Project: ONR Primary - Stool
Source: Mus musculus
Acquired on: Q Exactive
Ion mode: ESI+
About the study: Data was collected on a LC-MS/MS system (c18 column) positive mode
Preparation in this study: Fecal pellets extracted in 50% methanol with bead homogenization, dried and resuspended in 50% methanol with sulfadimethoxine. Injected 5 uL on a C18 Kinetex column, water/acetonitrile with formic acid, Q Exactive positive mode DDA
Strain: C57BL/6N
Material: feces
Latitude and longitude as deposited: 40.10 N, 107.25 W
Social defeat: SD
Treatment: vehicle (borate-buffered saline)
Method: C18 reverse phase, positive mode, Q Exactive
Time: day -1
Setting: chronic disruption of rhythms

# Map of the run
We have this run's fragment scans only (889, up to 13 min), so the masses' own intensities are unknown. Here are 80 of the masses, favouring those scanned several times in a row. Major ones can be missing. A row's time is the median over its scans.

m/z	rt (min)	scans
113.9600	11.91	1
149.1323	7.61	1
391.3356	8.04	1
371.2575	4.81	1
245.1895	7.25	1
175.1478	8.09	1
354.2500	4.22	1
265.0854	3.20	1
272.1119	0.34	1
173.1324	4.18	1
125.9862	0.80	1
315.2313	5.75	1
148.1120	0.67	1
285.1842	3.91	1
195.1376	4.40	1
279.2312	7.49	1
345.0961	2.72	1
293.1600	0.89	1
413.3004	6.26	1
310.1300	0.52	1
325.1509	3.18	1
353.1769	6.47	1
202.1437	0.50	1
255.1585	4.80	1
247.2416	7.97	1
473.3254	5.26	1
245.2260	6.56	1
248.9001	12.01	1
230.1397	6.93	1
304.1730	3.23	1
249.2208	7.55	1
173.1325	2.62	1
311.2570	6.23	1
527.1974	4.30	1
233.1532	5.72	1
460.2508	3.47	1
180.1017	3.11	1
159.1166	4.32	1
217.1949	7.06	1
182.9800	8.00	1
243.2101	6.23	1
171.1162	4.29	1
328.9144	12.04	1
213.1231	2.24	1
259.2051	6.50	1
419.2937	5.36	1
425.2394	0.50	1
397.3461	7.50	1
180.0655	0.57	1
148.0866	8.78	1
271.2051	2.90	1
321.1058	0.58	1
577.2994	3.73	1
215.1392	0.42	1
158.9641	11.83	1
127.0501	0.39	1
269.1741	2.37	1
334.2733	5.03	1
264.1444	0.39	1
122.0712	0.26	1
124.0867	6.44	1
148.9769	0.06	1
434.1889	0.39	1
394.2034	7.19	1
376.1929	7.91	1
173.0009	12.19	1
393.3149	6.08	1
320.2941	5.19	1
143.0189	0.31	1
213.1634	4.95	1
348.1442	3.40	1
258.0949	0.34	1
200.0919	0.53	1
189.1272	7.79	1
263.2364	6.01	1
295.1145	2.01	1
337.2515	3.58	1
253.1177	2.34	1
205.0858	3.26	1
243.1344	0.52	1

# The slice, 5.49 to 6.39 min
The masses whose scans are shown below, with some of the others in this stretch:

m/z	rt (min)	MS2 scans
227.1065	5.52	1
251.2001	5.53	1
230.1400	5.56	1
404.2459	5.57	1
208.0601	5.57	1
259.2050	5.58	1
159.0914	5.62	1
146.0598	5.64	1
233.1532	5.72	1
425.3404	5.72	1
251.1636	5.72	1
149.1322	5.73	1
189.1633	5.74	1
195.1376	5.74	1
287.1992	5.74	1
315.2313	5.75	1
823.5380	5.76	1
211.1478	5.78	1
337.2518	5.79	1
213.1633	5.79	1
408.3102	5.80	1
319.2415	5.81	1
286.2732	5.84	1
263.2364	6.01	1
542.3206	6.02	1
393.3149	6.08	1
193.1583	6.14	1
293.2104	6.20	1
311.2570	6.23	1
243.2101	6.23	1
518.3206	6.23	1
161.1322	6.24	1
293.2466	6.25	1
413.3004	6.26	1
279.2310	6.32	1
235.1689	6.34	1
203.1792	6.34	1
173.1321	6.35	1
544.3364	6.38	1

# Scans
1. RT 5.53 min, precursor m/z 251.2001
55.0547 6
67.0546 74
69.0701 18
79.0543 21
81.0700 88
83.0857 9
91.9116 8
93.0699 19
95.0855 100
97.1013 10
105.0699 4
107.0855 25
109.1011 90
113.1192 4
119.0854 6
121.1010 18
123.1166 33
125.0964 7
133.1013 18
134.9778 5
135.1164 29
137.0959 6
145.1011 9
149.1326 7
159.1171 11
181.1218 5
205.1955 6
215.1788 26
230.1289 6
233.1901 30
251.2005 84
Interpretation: Ion formula C16H27O2+; adduct and structure open. Confidence 1.00.
Peak formulas, by exact mass: 55.0547 C4H7+; 67.0546 C5H7+; 69.0701 C5H9+; 79.0543 C6H7+; 81.0700 C6H9+; 83.0857 C6H11+; 93.0699 C7H9+; 95.0855 C7H11+; 97.1013 C7H13+; 107.0855 C8H11+; 109.1011 C8H13+; 119.0854 C9H11+; 121.1010 C9H13+; 123.1166 C9H15+; 125.0964 C8H13O+; 133.1013 C10H13+; 135.1164 C10H15+; 137.0959 C9H13O+; 149.1326 C11H17+; 181.1218 C11H17O2+ (loss of C5H10); 205.1955 C15H25+ (loss of CH2O2); 215.1788 C16H23+ (loss of 2 H2O); 233.1901 C16H25O+ (loss of H2O); 251.2005 C16H27O2+ (precursor)

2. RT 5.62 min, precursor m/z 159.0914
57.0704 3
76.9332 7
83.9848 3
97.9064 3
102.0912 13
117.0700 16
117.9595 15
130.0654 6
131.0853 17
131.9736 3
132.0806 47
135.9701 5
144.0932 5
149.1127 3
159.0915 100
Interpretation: Ion formula probably C10H11N2+. This spectrum alone may not be enough to confirm it. Confidence 0.84.
Peak formulas, by exact mass: 117.0700 C9H9+ (loss of CH2N2); 130.0654 C9H8N+ (loss of CH3N); 132.0806 C9H10N+ (loss of HCN); 159.0915 C10H11N2+ (precursor)

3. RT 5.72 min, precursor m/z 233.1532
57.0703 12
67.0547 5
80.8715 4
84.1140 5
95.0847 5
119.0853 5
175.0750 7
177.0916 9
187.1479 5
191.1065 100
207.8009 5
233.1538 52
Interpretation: Ion formula C15H21O2+; adduct and structure open. Confidence 1.00.
Peak formulas, by exact mass: 57.0703 C4H9+; 67.0547 C5H7+; 95.0847 C7H11+; 119.0853 C9H11+; 175.0750 C11H11O2+ (loss of C4H10); 177.0916 C11H13O2+ (loss of C4H8); 187.1479 C14H19+ (loss of CH2O2); 191.1065 C12H15O2+ (loss of C3H6); 233.1538 C15H21O2+ (precursor)

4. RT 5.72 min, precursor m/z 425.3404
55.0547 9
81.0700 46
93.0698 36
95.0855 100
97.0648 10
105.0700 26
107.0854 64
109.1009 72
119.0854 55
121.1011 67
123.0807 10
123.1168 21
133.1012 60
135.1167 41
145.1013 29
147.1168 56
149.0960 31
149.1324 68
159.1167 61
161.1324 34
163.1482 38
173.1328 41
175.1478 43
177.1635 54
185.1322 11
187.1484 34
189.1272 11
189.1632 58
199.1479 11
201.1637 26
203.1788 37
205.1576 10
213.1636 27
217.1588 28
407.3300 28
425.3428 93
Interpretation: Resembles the [M+H]+ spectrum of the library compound (CC(=CCCC(C)C1CCC2(C)C3=CCC4C(C)(C)C(=O)CCC4(C)C3CCC12C)C(=O)O, m/z 455.3520); the precursor differs by -CH2O. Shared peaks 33, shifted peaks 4. Likely C29H44O2, observed as [M+H]+. The scaffold is a hypothesis.
Peak formulas, by exact mass: 55.0547 C4H7+; 81.0700 C6H9+; 93.0698 C7H9+; 95.0855 C7H11+; 105.0700 C8H9+; 107.0854 C8H11+; 109.1009 C8H13+; 119.0854 C9H11+; 121.1011 C9H13+; 123.0807 C8H11O+; 123.1168 C9H15+; 133.1012 C10H13+; 135.1167 C10H15+; 145.1013 C11H13+; 147.1168 C11H15+; 149.0960 C10H13O+; 149.1324 C11H17+; 159.1167 C12H15+; 161.1324 C12H17+; 163.1482 C12H19+; 173.1328 C13H17+; 175.1478 C13H19+; 177.1635 C13H21+; 187.1484 C14H19+; 189.1632 C14H21+; 199.1479 C15H19+; 201.1637 C15H21+; 203.1788 C15H23+; 217.1588 C15H21O+; 407.3300 C29H43O+ (loss of H2O); 425.3428 C29H45O2+ (precursor)

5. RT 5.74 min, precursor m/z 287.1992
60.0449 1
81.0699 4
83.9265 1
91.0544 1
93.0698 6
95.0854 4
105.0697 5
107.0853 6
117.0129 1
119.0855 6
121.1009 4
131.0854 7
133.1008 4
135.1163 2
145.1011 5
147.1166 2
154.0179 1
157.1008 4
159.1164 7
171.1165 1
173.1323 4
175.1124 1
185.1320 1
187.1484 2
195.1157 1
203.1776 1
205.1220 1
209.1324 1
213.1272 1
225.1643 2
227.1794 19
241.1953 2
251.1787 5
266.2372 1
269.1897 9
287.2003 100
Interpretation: Ion formula C19H27O2+; adduct and structure open. Confidence 1.00.
Peak formulas, by exact mass: 81.0699 C6H9+; 91.0544 C7H7+; 93.0698 C7H9+; 95.0854 C7H11+; 105.0697 C8H9+; 107.0853 C8H11+; 119.0855 C9H11+; 121.1009 C9H13+; 131.0854 C10H11+; 133.1008 C10H13+; 135.1163 C10H15+; 145.1011 C11H13+; 147.1166 C11H15+; 157.1008 C12H13+; 159.1164 C12H15+; 171.1165 C13H15+; 173.1323 C13H17+; 175.1124 C12H15O+; 185.1320 C14H17+; 187.1484 C14H19+; 205.1220 C13H17O2+ (loss of C6H10); 209.1324 C16H17+; 213.1272 C15H17O+ (loss of C4H10O); 225.1643 C17H21+ (loss of C2H6O2); 227.1794 C17H23+ (loss of C2H4O2); 241.1953 C18H25+ (loss of CH2O2); 251.1787 C19H23+ (loss of 2 H2O); 269.1897 C19H25O+ (loss of H2O); 287.2003 C19H27O2+ (precursor)

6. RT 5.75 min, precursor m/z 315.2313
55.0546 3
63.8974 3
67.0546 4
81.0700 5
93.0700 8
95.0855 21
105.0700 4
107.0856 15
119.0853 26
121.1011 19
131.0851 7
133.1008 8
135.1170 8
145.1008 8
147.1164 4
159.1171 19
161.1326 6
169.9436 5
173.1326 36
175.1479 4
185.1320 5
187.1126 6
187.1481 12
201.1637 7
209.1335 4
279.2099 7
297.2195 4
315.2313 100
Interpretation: Ion formula C21H31O2+; adduct and structure open. Confidence 1.00.
Candidates, with the chance of each: 5beta-dihydrodeoxycorticosterone, CC12CCC(=O)CC1CCC1C2CCC2(C)C(C(=O)CO)CCC12 as [M+H-H2O]+: 0.11; Tetrahydrodeoxycortisol, CC12CCC(O)CC1CCC1C2CCC2(C)C1CCC2(O)C(=O)CO as [M+H-2H2O]+: 0.05; other: 0.84
Peak formulas, by exact mass: 55.0546 C4H7+; 67.0546 C5H7+; 81.0700 C6H9+; 93.0700 C7H9+; 95.0855 C7H11+; 105.0700 C8H9+; 107.0856 C8H11+; 119.0853 C9H11+; 121.1011 C9H13+; 131.0851 C10H11+; 133.1008 C10H13+; 135.1170 C10H15+; 145.1008 C11H13+; 147.1164 C11H15+; 159.1171 C12H15+; 161.1326 C12H17+; 173.1326 C13H17+; 175.1479 C13H19+; 185.1320 C14H17+; 187.1126 C13H15O+; 187.1481 C14H19+; 201.1637 C15H21+; 279.2099 C21H27+ (loss of 2 H2O); 315.2313 C21H31O2+ (precursor)

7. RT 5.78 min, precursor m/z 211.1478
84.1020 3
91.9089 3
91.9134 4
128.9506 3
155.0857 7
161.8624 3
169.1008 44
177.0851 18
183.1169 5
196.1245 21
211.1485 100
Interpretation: Ion formula C16H19+; adduct and structure open. Confidence 1.00.
Peak formulas, by exact mass: 155.0857 C12H11+ (loss of C4H8); 169.1008 C13H13+ (loss of C3H6); 183.1169 C14H15+ (loss of C2H4); 196.1245 C15H16+•; 211.1485 C16H19+ (precursor)

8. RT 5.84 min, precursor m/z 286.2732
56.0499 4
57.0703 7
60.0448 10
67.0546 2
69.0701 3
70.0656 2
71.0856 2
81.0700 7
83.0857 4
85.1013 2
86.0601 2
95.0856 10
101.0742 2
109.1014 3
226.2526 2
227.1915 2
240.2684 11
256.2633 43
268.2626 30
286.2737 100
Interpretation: Ion formula C17H36NO2+; adduct and structure open. Confidence 1.00.
Peak formulas, by exact mass: 56.0499 C3H6N+; 57.0703 C4H9+; 60.0448 C2H6NO+; 67.0546 C5H7+; 69.0701 C5H9+; 70.0656 C4H8N+; 71.0856 C5H11+; 81.0700 C6H9+; 83.0857 C6H11+; 85.1013 C6H13+; 86.0601 C4H8NO+; 95.0856 C7H11+; 109.1014 C8H13+; 226.2526 C15H32N+ (loss of C2H4O2); 240.2684 C16H34N+ (loss of CH2O2); 256.2633 C16H34NO+ (loss of CH2O); 268.2626 C17H34NO+ (loss of H2O); 286.2737 C17H36NO2+ (precursor)

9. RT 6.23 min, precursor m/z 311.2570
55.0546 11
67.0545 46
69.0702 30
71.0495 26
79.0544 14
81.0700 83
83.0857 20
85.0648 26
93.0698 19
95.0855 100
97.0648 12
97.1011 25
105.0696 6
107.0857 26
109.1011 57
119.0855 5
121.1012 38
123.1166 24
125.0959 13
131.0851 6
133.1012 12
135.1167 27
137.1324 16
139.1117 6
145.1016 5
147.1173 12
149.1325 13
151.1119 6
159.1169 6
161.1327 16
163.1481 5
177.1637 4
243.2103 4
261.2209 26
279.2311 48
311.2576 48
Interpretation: Ion formula C19H35O3+; adduct and structure open. Confidence 1.00.
Peak formulas, by exact mass: 55.0546 C4H7+; 67.0545 C5H7+; 69.0702 C5H9+; 71.0495 C4H7O+; 79.0544 C6H7+; 81.0700 C6H9+; 83.0857 C6H11+; 85.0648 C5H9O+; 93.0698 C7H9+; 95.0855 C7H11+; 97.0648 C6H9O+; 97.1011 C7H13+; 105.0696 C8H9+; 107.0857 C8H11+; 109.1011 C8H13+; 119.0855 C9H11+; 121.1012 C9H13+; 123.1166 C9H15+; 125.0959 C8H13O+; 131.0851 C10H11+; 133.1012 C10H13+; 135.1167 C10H15+; 137.1324 C10H17+; 139.1117 C9H15O+; 145.1016 C11H13+; 147.1173 C11H15+; 149.1325 C11H17+; 151.1119 C10H15O+; 159.1169 C12H15+; 161.1327 C12H17+; 163.1481 C12H19+; 177.1637 C13H21+; 243.2103 C18H27+; 261.2209 C18H29O+; 279.2311 C18H31O2+ (loss of CH4O); 311.2576 C19H35O3+ (precursor)

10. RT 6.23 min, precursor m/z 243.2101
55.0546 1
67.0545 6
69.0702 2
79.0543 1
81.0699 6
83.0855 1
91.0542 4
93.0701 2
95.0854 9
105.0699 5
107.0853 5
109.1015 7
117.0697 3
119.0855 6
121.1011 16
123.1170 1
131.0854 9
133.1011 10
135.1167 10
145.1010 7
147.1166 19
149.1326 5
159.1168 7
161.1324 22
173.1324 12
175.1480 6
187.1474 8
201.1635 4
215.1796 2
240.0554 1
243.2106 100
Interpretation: Ion formula C18H27+; adduct and structure open. Confidence 1.00.
Peak formulas, by exact mass: 67.0545 C5H7+; 69.0702 C5H9+; 79.0543 C6H7+; 81.0699 C6H9+; 83.0855 C6H11+; 91.0542 C7H7+; 93.0701 C7H9+; 95.0854 C7H11+; 105.0699 C8H9+; 107.0853 C8H11+; 109.1015 C8H13+; 117.0697 C9H9+; 119.0855 C9H11+; 121.1011 C9H13+; 123.1170 C9H15+; 131.0854 C10H11+; 133.1011 C10H13+; 135.1167 C10H15+; 145.1010 C11H13+ (loss of C7H14); 147.1166 C11H15+ (loss of C7H12); 149.1326 C11H17+ (loss of C7H10); 159.1168 C12H15+ (loss of C6H12); 161.1324 C12H17+ (loss of C6H10); 173.1324 C13H17+ (loss of C5H10); 175.1480 C13H19+ (loss of C5H8); 187.1474 C14H19+ (loss of C4H8); 201.1635 C15H21+ (loss of C3H6); 215.1796 C16H23+ (loss of C2H4); 243.2106 C18H27+ (precursor)

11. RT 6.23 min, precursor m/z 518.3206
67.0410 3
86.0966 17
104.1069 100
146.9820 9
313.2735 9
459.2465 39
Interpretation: LPC 16:0, C24H50NO7P, [M+Na]+ (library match).
Peak formulas, by exact mass: 86.0966 C5H12N+; 104.1069 C5H14NO+; 146.9820 C2H5NaO4P+; 313.2735 C19H37O3+; 459.2465 C21H41NaO7P+ (loss of C3H9N)

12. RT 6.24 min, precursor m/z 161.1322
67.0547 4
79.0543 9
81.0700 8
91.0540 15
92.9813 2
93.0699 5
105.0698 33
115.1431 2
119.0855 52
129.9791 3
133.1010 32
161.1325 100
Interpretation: Ion formula C12H17+; adduct and structure open. Confidence 0.99.
Peak formulas, by exact mass: 67.0547 C5H7+ (loss of C7H10); 79.0543 C6H7+ (loss of C6H10); 81.0700 C6H9+ (loss of C6H8); 91.0540 C7H7+ (loss of C5H10); 93.0699 C7H9+ (loss of C5H8); 105.0698 C8H9+ (loss of C4H8); 119.0855 C9H11+ (loss of C3H6); 133.1010 C10H13+ (loss of C2H4); 161.1325 C12H17+ (precursor)

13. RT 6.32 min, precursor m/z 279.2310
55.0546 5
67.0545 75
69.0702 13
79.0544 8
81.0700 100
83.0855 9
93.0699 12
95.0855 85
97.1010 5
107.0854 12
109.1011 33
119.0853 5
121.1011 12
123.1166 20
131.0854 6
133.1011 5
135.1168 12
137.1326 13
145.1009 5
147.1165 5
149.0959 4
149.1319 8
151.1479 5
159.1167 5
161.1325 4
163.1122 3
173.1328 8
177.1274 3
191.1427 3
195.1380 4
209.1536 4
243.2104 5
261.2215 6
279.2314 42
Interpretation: Ion formula C18H31O2+; adduct and structure open. Confidence 1.00. Class: Fatty Acyls.
Peak formulas, by exact mass: 55.0546 C4H7+; 67.0545 C5H7+; 69.0702 C5H9+; 79.0544 C6H7+; 81.0700 C6H9+; 83.0855 C6H11+; 93.0699 C7H9+; 95.0855 C7H11+; 97.1010 C7H13+; 107.0854 C8H11+; 109.1011 C8H13+; 119.0853 C9H11+; 121.1011 C9H13+; 123.1166 C9H15+; 131.0854 C10H11+; 133.1011 C10H13+; 135.1168 C10H15+; 137.1326 C10H17+; 145.1009 C11H13+; 147.1165 C11H15+; 149.1319 C11H17+; 151.1479 C11H19+; 161.1325 C12H17+; 209.1536 C13H21O2+ (loss of C5H10); 243.2104 C18H27+ (loss of 2 H2O); 261.2215 C18H29O+ (loss of H2O); 279.2314 C18H31O2+ (precursor)

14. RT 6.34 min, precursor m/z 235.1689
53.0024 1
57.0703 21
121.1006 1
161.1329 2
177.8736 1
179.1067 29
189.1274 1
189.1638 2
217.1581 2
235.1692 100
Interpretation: Ion formula C15H23O2+; adduct and structure open. Confidence 1.00.
Peak formulas, by exact mass: 57.0703 C4H9+; 121.1006 C9H13+; 161.1329 C12H17+ (loss of C3H6O2); 179.1067 C11H15O2+ (loss of C4H8); 189.1274 C13H17O+ (loss of C2H6O); 189.1638 C14H21+ (loss of CH2O2); 217.1581 C15H21O+ (loss of H2O); 235.1692 C15H23O2+ (precursor)

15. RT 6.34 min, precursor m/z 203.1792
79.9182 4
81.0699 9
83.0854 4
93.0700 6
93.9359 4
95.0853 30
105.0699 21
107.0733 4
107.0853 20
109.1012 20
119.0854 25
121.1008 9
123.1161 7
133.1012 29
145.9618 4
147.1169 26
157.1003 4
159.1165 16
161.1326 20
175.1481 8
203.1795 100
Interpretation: Ion formula C15H23+; adduct and structure open. Confidence 1.00.
Peak formulas, by exact mass: 81.0699 C6H9+; 83.0854 C6H11+; 93.0700 C7H9+; 95.0853 C7H11+; 105.0699 C8H9+ (loss of C7H14); 107.0853 C8H11+ (loss of C7H12); 109.1012 C8H13+ (loss of C7H10); 119.0854 C9H11+ (loss of C6H12); 121.1008 C9H13+ (loss of C6H10); 123.1161 C9H15+ (loss of C6H8); 133.1012 C10H13+ (loss of C5H10); 147.1169 C11H15+ (loss of C4H8); 159.1165 C12H15+ (loss of C3H8); 161.1326 C12H17+ (loss of C3H6); 175.1481 C13H19+ (loss of C2H4); 203.1795 C15H23+ (precursor)

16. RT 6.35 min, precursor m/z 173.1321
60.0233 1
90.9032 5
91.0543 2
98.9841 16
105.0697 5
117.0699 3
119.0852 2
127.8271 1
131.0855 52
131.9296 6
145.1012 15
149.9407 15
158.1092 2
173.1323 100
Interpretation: Ion formula C13H17+; adduct and structure open. Confidence 0.99.
Candidates for C13H18O [M+H-H2O]+, with the chance of each: 4,6,7-trimethyl-1,2,3,4-tetrahydronaphthalen-1-ol, Cc1cc2c(cc1C)C(O)CCC2C: 0.10; 2,2,4,7-tetramethyl-1,3-dihydroinden-1-ol, Cc1ccc(C)c2c1CC(C)(C)C2O: 0.04; other: 0.86
Peak formulas, by exact mass: 91.0543 C7H7+ (loss of C6H10); 105.0697 C8H9+ (loss of C5H8); 117.0699 C9H9+ (loss of C4H8); 119.0852 C9H11+ (loss of C4H6); 131.0855 C10H11+ (loss of C3H6); 145.1012 C11H13+ (loss of C2H4); 173.1323 C13H17+ (precursor)

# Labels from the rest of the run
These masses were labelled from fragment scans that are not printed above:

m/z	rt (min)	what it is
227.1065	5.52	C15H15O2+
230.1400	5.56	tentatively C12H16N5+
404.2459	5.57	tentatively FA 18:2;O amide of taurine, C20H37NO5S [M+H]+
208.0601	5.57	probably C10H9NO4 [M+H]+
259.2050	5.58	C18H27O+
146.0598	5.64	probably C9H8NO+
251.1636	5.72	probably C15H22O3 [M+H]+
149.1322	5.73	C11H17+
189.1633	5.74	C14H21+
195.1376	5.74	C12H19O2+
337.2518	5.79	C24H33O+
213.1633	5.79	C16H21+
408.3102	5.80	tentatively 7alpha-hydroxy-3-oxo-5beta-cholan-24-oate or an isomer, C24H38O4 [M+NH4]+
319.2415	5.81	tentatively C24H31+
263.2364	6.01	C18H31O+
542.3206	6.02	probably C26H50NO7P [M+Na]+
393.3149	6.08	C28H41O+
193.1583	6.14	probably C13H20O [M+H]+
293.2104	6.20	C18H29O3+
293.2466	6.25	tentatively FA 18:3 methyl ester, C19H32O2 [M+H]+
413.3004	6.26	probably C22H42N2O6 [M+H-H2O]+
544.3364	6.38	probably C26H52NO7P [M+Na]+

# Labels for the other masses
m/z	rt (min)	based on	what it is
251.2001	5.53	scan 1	C16H27O2+
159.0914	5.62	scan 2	tentatively C10H11N2+
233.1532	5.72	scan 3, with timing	probably [M+H-H2O]+ of the molecule that gives 251.1636 (C15H22O3)
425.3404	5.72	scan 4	probably C29H44O2 [M+H]+
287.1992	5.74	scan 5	C19H27O2+
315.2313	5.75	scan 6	C21H31O2+
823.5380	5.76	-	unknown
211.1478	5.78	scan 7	C16H19+
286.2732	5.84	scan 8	C17H36NO2+
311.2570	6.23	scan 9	C19H35O3+
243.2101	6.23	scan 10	C18H27+
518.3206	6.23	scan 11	putatively LPC 16:0, C24H50NO7P [M+Na]+
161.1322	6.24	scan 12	C12H17+
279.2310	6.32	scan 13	C18H31O2+
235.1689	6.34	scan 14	C15H23O2+
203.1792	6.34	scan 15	C15H23+
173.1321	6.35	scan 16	C13H17+

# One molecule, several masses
- At 5.72 min, 2 masses probably come from one molecule, C15H22O3: 251.1636 [M+H]+ and 233.1532 [M+H-H2O]+.